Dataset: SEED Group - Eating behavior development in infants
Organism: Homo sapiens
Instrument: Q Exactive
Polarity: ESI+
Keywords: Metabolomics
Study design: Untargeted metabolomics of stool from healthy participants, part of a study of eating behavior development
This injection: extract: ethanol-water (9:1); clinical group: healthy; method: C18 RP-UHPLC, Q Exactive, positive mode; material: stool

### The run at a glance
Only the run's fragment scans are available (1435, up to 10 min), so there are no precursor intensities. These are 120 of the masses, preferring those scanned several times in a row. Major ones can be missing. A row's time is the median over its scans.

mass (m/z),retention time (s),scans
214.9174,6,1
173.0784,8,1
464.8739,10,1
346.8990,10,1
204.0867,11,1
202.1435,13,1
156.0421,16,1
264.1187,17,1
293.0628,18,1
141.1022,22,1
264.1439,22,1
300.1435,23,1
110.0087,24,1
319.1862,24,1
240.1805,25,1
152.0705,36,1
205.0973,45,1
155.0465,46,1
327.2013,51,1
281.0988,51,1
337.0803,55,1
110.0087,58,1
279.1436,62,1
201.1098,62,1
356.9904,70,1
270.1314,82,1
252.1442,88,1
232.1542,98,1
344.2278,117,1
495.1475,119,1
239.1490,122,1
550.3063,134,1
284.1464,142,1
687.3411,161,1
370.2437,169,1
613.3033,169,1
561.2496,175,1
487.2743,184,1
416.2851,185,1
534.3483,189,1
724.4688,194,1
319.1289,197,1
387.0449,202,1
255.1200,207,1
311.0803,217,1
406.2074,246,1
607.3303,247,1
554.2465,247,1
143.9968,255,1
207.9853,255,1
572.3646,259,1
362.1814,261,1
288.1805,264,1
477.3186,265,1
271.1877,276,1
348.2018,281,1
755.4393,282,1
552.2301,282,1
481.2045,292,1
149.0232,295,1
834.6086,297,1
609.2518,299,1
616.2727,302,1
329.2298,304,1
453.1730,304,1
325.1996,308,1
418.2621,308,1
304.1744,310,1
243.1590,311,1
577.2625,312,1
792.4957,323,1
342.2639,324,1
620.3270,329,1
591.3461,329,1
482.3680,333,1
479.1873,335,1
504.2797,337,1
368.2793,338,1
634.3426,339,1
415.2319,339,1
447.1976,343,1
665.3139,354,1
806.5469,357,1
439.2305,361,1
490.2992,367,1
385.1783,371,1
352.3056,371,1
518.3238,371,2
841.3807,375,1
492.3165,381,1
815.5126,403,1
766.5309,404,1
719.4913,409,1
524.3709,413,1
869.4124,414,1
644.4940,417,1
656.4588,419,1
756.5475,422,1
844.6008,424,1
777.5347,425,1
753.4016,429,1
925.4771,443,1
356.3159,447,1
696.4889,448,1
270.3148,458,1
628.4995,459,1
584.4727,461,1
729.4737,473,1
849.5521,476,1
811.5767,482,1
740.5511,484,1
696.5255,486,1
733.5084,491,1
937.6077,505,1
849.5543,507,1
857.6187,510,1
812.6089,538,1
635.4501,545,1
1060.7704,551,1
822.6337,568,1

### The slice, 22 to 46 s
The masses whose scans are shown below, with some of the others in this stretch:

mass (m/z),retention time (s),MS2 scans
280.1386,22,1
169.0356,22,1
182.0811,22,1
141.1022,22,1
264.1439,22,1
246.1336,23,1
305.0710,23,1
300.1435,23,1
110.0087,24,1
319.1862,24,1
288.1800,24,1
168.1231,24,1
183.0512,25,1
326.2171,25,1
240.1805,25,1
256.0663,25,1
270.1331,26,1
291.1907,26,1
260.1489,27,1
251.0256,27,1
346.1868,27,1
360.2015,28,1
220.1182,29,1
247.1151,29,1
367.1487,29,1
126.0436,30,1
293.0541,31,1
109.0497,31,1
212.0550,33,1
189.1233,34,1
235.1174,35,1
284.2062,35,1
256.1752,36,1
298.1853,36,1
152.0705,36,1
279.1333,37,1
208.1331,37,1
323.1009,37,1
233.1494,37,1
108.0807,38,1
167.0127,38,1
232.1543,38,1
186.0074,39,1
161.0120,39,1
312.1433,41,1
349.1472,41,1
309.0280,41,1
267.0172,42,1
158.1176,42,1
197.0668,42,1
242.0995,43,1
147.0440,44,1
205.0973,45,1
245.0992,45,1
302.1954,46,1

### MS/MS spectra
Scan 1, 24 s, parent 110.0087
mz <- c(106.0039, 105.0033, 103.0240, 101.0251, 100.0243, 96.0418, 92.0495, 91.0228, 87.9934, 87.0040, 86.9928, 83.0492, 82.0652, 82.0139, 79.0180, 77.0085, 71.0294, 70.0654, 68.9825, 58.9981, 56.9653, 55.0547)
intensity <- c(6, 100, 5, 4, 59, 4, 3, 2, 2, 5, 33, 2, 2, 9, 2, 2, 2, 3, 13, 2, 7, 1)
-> Probably not a sample metabolite as such: magnesium adduct ion, MgC3H4NO2+.

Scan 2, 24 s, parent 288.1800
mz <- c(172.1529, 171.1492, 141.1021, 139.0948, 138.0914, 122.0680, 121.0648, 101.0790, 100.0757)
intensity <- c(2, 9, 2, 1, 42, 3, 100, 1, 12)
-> Small ions: 171.1492 C9H19N2O+, 138.0914 C8H12NO+, 100.0757 C5H10NO+. Ranked ion formulas (unconfirmed): C14H26NO5+ 0.42.

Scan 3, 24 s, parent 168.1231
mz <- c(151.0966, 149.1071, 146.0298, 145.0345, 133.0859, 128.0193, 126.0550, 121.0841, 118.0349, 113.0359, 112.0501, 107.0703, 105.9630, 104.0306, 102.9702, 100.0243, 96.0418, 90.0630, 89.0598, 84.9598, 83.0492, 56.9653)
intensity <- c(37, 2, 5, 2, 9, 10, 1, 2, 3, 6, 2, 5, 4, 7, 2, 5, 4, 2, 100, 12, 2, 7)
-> Tentatively Triethylene glycol, OCCOCCOCCO (C6H14O4, [M+NH4]+). Likely class: Organooxygen compounds.
Annotated peaks: 151.0966: C6H15O4+ loss of NH3 | 107.0703: C4H11O3+ loss of C2H7NO | 89.0598: C4H9O2+
Possible structures for C6H14O4 [M+NH4]+ (probability): Triethylene glycol, OCCOCCOCCO: 0.70 | 1-[1-(1-hydroxyethoxy)ethoxy]ethanol, CC(O)OC(C)OC(C)O: 0.04 | not listed: 0.26

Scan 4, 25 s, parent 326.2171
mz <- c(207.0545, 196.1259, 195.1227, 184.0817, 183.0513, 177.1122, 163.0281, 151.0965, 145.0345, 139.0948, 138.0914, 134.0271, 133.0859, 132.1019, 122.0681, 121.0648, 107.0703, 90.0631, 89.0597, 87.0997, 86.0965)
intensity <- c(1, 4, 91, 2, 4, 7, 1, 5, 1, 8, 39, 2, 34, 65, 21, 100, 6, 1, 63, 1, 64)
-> Best ion formula, uncertain: C14H32NO7+. Another ion of the same compound would help confirm this.
Annotated peaks: 195.1227: C8H19O5+ loss of C6H13NO2 | 177.1122: C8H17O4+ loss of C6H15NO3 | 151.0965: C6H15O4+ loss of C8H17NO3 | 138.0914: C8H12NO+ | 132.1019: C6H14NO2+ loss of C8H18O5 | 121.0648: C8H9O+ | 107.0703: C4H11O3+ | 89.0597: C4H9O2+ | 86.0965: C5H12N+

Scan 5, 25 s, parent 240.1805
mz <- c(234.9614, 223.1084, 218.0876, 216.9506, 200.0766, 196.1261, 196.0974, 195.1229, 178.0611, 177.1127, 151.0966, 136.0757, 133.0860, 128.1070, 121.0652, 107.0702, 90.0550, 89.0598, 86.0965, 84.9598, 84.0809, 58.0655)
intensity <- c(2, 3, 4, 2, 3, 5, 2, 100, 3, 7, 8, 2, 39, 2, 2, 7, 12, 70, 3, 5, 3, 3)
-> Likely 3,6,9,12-Tetraoxatetradecan-1-ol, CCOCCOCCOCCOCCO (C10H22O5, [M+NH4]+). Likely class: Organooxygen compounds.
Annotated peaks: 195.1229: C8H19O5+ loss of C2H7N | 177.1127: C8H17O4+ | 151.0966: C6H15O4+ (*OCCOCCOCCO) | 107.0702: C4H11O3+ (*OCCOCCO) | 89.0598: C4H9O2+
Possible structures for C10H22O5 [M+NH4]+ (probability): 3,6,9,12-Tetraoxatetradecan-1-ol, CCOCCOCCOCCOCCO: 0.71 | not listed: 0.29

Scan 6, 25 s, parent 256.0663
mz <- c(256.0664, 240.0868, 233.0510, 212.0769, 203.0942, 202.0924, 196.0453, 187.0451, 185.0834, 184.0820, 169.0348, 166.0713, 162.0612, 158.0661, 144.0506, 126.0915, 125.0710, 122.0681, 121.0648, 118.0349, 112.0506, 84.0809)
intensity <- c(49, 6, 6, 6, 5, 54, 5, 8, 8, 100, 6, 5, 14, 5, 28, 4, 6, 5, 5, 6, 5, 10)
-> No confident match or formula.

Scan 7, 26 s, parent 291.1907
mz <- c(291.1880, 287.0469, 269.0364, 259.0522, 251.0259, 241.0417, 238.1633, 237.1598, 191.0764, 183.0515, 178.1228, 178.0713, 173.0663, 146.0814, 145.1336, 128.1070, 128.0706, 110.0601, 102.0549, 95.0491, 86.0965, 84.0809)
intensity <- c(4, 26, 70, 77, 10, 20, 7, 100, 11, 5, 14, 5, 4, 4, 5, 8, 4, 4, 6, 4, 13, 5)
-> Neutral losses: 3 H2O to 237.1598. Small ions: 145.1336 C7H17N2O+, 128.1070 C7H14NO+, 102.0549 C4H8NO2+, 86.0965 C5H12N+.

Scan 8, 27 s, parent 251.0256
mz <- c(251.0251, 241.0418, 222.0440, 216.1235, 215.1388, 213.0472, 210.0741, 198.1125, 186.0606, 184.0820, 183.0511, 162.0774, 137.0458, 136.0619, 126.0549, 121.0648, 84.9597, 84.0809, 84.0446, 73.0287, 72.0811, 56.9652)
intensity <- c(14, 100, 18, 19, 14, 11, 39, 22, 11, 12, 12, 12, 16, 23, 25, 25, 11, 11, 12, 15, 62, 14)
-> Small ions: 126.0549 C6H8NO2+.

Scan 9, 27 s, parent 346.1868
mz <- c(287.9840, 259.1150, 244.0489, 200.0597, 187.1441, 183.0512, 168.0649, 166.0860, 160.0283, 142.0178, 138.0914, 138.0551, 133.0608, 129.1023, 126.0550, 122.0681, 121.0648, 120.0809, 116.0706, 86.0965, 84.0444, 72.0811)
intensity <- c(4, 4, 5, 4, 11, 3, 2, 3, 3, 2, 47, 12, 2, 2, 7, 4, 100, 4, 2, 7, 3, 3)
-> Small ions: 138.0914 C8H12NO+, 138.0551 C7H8NO2+, 126.0550 C6H8NO2+, 121.0648 C8H9O+, 86.0965 C5H12N+. Ranked ion formulas (unconfirmed): C16H28NO7+ 0.26.

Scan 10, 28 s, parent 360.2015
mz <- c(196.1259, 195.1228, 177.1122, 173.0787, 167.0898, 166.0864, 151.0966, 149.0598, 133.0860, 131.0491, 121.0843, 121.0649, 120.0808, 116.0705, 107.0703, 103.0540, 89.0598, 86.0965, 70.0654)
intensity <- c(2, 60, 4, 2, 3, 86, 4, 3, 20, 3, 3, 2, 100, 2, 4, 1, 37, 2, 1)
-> Ranked ion formulas (unconfirmed): C17H30NO7+ 0.88. Assuming C17H30NO7+: peaks explained: 195.1228 C8H19O5+, 166.0864 C9H12NO2+, 89.0598 C4H9O2+.

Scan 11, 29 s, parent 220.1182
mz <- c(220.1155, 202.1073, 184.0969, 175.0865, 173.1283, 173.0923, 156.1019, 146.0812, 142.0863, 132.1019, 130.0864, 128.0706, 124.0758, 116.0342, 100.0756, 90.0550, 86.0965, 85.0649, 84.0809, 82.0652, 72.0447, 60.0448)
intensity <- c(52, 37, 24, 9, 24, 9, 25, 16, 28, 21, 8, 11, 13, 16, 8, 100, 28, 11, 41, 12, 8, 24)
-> Likely pantothenic acid, CC(C)(CO)C(O)C(=O)NCCC(=O)O (C9H17NO5, [M+H]+).
Annotated peaks: 220.1155: precursor | 202.1073: C9H16NO4+ loss of H2O | 184.0969: C9H14NO3+ loss of 2 H2O | 156.1019: C8H14NO2+ loss of CH2O2 + H2O | 146.0812: C6H12NO3+ (*NC(=O)C(O)C(C)(C)CO) | 142.0863: C7H12NO2+ loss of C2H6O3 | 132.1019: C6H14NO2+ loss of C3H4O3 | 130.0864: C6H12NO2+ loss of C3H6O3 | 128.0706: C6H10NO2+ loss of C3H8O3 | 124.0758: C7H10NO+ | 116.0342: C4H6NO3+ (*C(=O)NCCC(=O)O) | 100.0756: C5H10NO+ loss of C4H8O4 | 90.0550: C3H8NO2+ loss of C6H10O3 | 86.0965: C5H12N+ loss of C4H6O5 | 85.0649: C5H9O+ loss of C4H9NO4 | 84.0809: C5H10N+ loss of C4H8O5 | 82.0652: C5H8N+ loss of C4H10O5 | 72.0447: C3H6NO+ loss of C6H12O4 | 60.0448: C2H6NO+ loss of C7H12O4
Possible structures for C9H17NO5 [M+H]+ (probability): pantothenic acid, CC(C)(CO)C(O)C(=O)NCCC(=O)O: 0.78 | 3-[(3,5-dihydroxy-3-methylpentanoyl)amino]propanoic acid, CC(O)(CCO)CC(=O)NCCC(=O)O: 0.03 | not listed: 0.19

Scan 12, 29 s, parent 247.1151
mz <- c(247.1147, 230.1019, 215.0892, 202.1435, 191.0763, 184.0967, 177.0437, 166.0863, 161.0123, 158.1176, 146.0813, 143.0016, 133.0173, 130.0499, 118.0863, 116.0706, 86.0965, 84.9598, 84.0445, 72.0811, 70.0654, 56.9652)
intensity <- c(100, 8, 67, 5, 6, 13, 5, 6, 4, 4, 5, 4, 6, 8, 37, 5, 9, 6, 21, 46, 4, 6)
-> Neutral losses: CH4O to 215.0892. Small ions: 118.0863 C5H12NO2+, 116.0706 C5H10NO2+, 86.0965 C5H12N+, 84.0445 C4H6NO+, 72.0811 C4H10N+, 70.0654 C4H8N+. Often a marker: 84.0445 (glutamate or glutamine fragment); isomers are possible.

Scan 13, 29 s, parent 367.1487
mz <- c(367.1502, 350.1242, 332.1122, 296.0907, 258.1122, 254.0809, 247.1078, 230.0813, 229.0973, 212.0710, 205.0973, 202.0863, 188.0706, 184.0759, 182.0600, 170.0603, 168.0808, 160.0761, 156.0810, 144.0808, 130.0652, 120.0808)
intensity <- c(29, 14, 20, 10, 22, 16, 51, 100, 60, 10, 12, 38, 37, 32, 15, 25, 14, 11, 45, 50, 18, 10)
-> Neutral losses: H2O + NH3 to 332.1122. Ranked ion formulas (unconfirmed): C17H23N2O7+ 0.58. If right, neutral C17H22N2O7, [M+H]+. Assuming C17H23N2O7+: fragment formulas: 350.1242 C17H20NO7+, 332.1122 C17H18NO6+, 296.0907 C17H14NO4+, 258.1122 C15H16NO3+, 254.0809 C15H12NO3+, 247.1078 C13H15N2O3+, 230.0813 C13H12NO3+, 229.0973 C13H13N2O2+, 205.0973 C11H13N2O2+, 202.0863 C12H12NO2+, 188.0706 C11H10NO2+, 184.0759 C12H10NO+, 182.0600 C12H8NO+, 170.0603 C11H8NO+, 168.0808 C12H10N+, 160.0761 C10H10NO+, 156.0810 C11H10N+, 144.0808 C10H10N+, 130.0652 C9H8N+, 120.0808 C8H10N+.

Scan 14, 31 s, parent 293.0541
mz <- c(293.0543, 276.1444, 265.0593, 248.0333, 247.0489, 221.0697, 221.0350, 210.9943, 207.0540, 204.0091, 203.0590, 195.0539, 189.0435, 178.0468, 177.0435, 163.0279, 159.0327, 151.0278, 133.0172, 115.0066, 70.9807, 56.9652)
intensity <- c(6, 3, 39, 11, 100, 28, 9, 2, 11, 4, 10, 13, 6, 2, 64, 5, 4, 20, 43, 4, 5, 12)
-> Probably not a sample metabolite as such: calcium adduct ion, CaC9H17O8+.

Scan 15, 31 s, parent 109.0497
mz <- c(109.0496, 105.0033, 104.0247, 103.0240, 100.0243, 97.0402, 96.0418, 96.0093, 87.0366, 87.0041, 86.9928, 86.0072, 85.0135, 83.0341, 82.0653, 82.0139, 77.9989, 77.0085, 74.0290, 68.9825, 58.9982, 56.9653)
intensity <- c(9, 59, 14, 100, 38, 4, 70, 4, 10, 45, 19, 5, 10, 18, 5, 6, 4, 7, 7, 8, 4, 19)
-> Probably not a sample metabolite as such: magnesium adduct ion, MgC5H9O+.

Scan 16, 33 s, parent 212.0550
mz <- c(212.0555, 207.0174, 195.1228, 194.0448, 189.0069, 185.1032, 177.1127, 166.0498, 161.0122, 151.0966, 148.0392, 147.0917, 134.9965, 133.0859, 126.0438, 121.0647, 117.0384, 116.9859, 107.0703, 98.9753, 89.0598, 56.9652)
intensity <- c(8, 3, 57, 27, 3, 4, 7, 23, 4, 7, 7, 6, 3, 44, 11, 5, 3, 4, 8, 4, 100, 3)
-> Best ion formula, uncertain: C9H10NO5+. This spectrum alone may not be enough to confirm it.

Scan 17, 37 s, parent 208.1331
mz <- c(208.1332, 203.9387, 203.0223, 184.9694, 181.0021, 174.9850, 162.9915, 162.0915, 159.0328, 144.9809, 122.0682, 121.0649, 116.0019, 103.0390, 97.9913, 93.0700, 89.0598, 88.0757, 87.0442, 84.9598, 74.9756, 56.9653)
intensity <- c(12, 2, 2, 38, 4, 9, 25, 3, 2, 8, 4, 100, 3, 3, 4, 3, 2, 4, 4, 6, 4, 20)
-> Composition C12H18NO2+; not identified further.
Annotated peaks: 208.1332: precursor | 121.0649: C8H9O+ loss of C4H9NO

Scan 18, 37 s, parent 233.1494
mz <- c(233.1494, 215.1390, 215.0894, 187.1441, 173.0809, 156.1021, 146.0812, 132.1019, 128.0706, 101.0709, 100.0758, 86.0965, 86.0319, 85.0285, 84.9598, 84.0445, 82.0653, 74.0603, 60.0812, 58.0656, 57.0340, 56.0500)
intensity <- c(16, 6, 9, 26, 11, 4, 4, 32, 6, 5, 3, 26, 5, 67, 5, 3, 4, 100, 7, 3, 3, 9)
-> Ion C10H21N2O4+, likely [M+H]+ of C10H20N2O4; structure open. Likely class: Carboxylic acids and derivatives.
Annotated peaks: 233.1494: precursor | 215.1390: C10H19N2O3+ loss of H2O | 187.1441: C9H19N2O2+ loss of CH2O2 | 173.0809: C8H13O4+ loss of C2H8N2 | 146.0812: C6H12NO3+ loss of C4H9NO | 132.1019: C6H14NO2+ loss of C4H7NO2 | 128.0706: C6H10NO2+ loss of C4H11NO2 | 101.0709: C4H9N2O+ loss of C6H12O3 | 86.0965: C5H12N+ loss of C5H9NO4 | 85.0285: C4H5O2+ loss of C6H16N2O2 | 82.0653: C5H8N+ loss of C5H13NO4 | 74.0603: C3H8NO+ loss of C7H13NO3 | 60.0812: C3H10N+ loss of C7H11NO4 | 56.0500: C3H6N+ loss of C7H15NO4

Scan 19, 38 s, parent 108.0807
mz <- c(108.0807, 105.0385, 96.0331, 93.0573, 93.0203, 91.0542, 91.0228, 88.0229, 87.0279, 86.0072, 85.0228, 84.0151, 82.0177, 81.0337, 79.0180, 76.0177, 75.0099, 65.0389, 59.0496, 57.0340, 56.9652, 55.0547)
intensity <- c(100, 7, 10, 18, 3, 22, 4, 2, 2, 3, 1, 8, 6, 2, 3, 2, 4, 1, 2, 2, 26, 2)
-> Best ion formula, uncertain: C7H10N+. May be an in-source fragment.

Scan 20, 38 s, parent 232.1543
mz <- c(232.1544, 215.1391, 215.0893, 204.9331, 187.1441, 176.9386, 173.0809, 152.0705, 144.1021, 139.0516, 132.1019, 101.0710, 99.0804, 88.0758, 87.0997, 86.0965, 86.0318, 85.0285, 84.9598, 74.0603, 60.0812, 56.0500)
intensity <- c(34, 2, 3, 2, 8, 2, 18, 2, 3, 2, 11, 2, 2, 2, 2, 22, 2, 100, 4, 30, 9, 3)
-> [M+H]+ of CAR 4:0, C11H21NO4 (rule-based lipid annotation). The spectrum gives chain length, not branching or attachment site.
Annotated peaks: 232.1544: precursor | 173.0809: C8H13O4+ loss of C3H9N | 132.1019: C6H14NO2+ loss of C5H8O2 | 86.0965: C5H12N+ loss of C6H10O4 | 85.0285: C4H5O2+ loss of C7H17NO2 | 74.0603: C3H8NO+ loss of C8H14O3 | 60.0812: C3H10N+ loss of C8H12O4

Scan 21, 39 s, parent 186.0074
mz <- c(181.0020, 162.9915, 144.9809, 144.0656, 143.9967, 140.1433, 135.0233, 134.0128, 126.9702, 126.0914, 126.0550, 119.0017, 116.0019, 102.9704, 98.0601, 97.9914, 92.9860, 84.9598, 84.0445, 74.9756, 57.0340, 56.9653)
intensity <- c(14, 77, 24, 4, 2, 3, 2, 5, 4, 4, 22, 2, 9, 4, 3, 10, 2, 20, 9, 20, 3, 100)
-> Probably not a sample metabolite as such: calcium adduct ion, CaC5H8NO4+.

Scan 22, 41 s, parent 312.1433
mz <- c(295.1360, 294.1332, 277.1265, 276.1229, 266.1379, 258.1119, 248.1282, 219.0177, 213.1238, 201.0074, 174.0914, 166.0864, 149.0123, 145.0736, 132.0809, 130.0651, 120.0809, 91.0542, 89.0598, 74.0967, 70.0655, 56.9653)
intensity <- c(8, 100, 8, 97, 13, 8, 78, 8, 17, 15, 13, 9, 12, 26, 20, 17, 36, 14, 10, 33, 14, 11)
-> Ion C15H22NO6+, likely [M+H]+ of C15H21NO6; structure open.
Annotated peaks: 294.1332: C15H20NO5+ loss of H2O | 276.1229: C15H18NO4+ loss of 2 H2O | 266.1379: C14H20NO4+ loss of CH2O2 | 258.1119: C15H16NO3+ loss of 3 H2O | 248.1282: C14H18NO3+ loss of CH2O2 + H2O | 174.0914: C11H12NO+ loss of C4H10O5 | 166.0864: C9H12NO2+ loss of C6H10O4 | 132.0809: C9H10N+ loss of C6H12O6 | 130.0651: C9H8N+ loss of C6H14O6 | 120.0809: C8H10N+ loss of C7H12O6 | 91.0542: C7H7+ | 89.0598: C4H9O2+ | 74.0967: C4H12N+ | 70.0655: C4H8N+
Possible structures for C15H21NO6 [M+H]+ (probability): CC1OC(O)(CNC(Cc2ccccc2)C(=O)O)C(O)C1O (in silico): 0.13 | not listed: 0.87

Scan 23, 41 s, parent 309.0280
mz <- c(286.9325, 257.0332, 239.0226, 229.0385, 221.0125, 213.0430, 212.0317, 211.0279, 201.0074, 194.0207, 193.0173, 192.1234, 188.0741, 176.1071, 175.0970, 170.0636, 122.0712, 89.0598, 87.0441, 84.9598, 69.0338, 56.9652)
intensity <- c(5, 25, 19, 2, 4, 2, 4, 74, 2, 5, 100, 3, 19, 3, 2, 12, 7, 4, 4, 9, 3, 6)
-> Likely metal adduct ion.

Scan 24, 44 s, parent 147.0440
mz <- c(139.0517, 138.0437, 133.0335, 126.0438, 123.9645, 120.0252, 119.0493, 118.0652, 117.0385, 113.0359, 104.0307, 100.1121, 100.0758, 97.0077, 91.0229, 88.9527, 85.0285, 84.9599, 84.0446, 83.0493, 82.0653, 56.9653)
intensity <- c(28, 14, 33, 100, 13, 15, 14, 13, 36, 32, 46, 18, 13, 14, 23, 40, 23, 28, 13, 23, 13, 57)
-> Best ion formula, uncertain: C9H7O2+. This spectrum alone may not be enough to confirm it. Some main peaks are unassigned, so the spectrum may be mixed.

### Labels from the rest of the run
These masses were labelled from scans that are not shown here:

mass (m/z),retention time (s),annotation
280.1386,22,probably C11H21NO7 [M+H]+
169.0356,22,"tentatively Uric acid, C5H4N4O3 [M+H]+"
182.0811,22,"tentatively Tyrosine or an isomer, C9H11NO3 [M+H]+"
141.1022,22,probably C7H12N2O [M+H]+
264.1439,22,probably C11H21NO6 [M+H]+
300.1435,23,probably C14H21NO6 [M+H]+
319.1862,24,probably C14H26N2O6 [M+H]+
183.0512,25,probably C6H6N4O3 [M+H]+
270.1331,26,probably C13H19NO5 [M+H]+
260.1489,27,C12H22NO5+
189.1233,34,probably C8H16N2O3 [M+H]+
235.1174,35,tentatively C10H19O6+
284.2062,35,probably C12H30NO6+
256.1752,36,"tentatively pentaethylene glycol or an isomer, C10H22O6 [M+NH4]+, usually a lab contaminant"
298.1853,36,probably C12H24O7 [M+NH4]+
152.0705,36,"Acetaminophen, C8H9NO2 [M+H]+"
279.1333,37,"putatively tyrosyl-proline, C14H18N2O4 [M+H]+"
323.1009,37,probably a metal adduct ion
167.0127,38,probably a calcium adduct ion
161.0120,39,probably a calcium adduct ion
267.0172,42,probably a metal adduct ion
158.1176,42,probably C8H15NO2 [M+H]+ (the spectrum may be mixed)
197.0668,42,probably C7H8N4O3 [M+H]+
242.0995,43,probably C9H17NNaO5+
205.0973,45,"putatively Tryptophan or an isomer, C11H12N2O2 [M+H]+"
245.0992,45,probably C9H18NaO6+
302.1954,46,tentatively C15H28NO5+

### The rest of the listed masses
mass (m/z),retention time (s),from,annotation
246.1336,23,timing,probably [M+H-H2O]+ of the molecule that gives 264.1439 (C11H21NO6)
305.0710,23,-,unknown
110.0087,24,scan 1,probably a magnesium adduct ion
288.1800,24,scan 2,unknown
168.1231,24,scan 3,"tentatively Triethylene glycol, C6H14O4 [M+NH4]+, usually a lab contaminant"
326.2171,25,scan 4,tentatively C14H32NO7+
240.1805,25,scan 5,"likely 3,6,9,12-Tetraoxatetradecan-1-ol, C10H22O5 [M+NH4]+, usually a lab contaminant"
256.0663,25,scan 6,unknown
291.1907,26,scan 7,unknown
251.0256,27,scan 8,unknown
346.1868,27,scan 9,unknown
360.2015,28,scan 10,unknown
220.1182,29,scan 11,"likely pantothenic acid, C9H17NO5 [M+H]+"
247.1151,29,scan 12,unknown
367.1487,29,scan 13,unknown
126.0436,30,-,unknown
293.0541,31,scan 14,probably a calcium adduct ion
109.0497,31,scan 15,probably a magnesium adduct ion
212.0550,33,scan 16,tentatively C9H10NO5+
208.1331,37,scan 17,C12H18NO2+
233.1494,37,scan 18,probably C10H20N2O4 [M+H]+
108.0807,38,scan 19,tentatively C7H10N+
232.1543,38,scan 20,"CAR 4:0, C11H21NO4 [M+H]+"
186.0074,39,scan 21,probably a calcium adduct ion
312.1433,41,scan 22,probably C15H21NO6 [M+H]+
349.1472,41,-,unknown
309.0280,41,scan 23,probably a metal adduct ion
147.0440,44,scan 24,tentatively C9H7O2+ (the spectrum may be mixed)

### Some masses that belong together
- At 22 s, 2 masses probably come from one molecule, C11H21NO6: 264.1439 [M+H]+ and 246.1336 [M+H-H2O]+.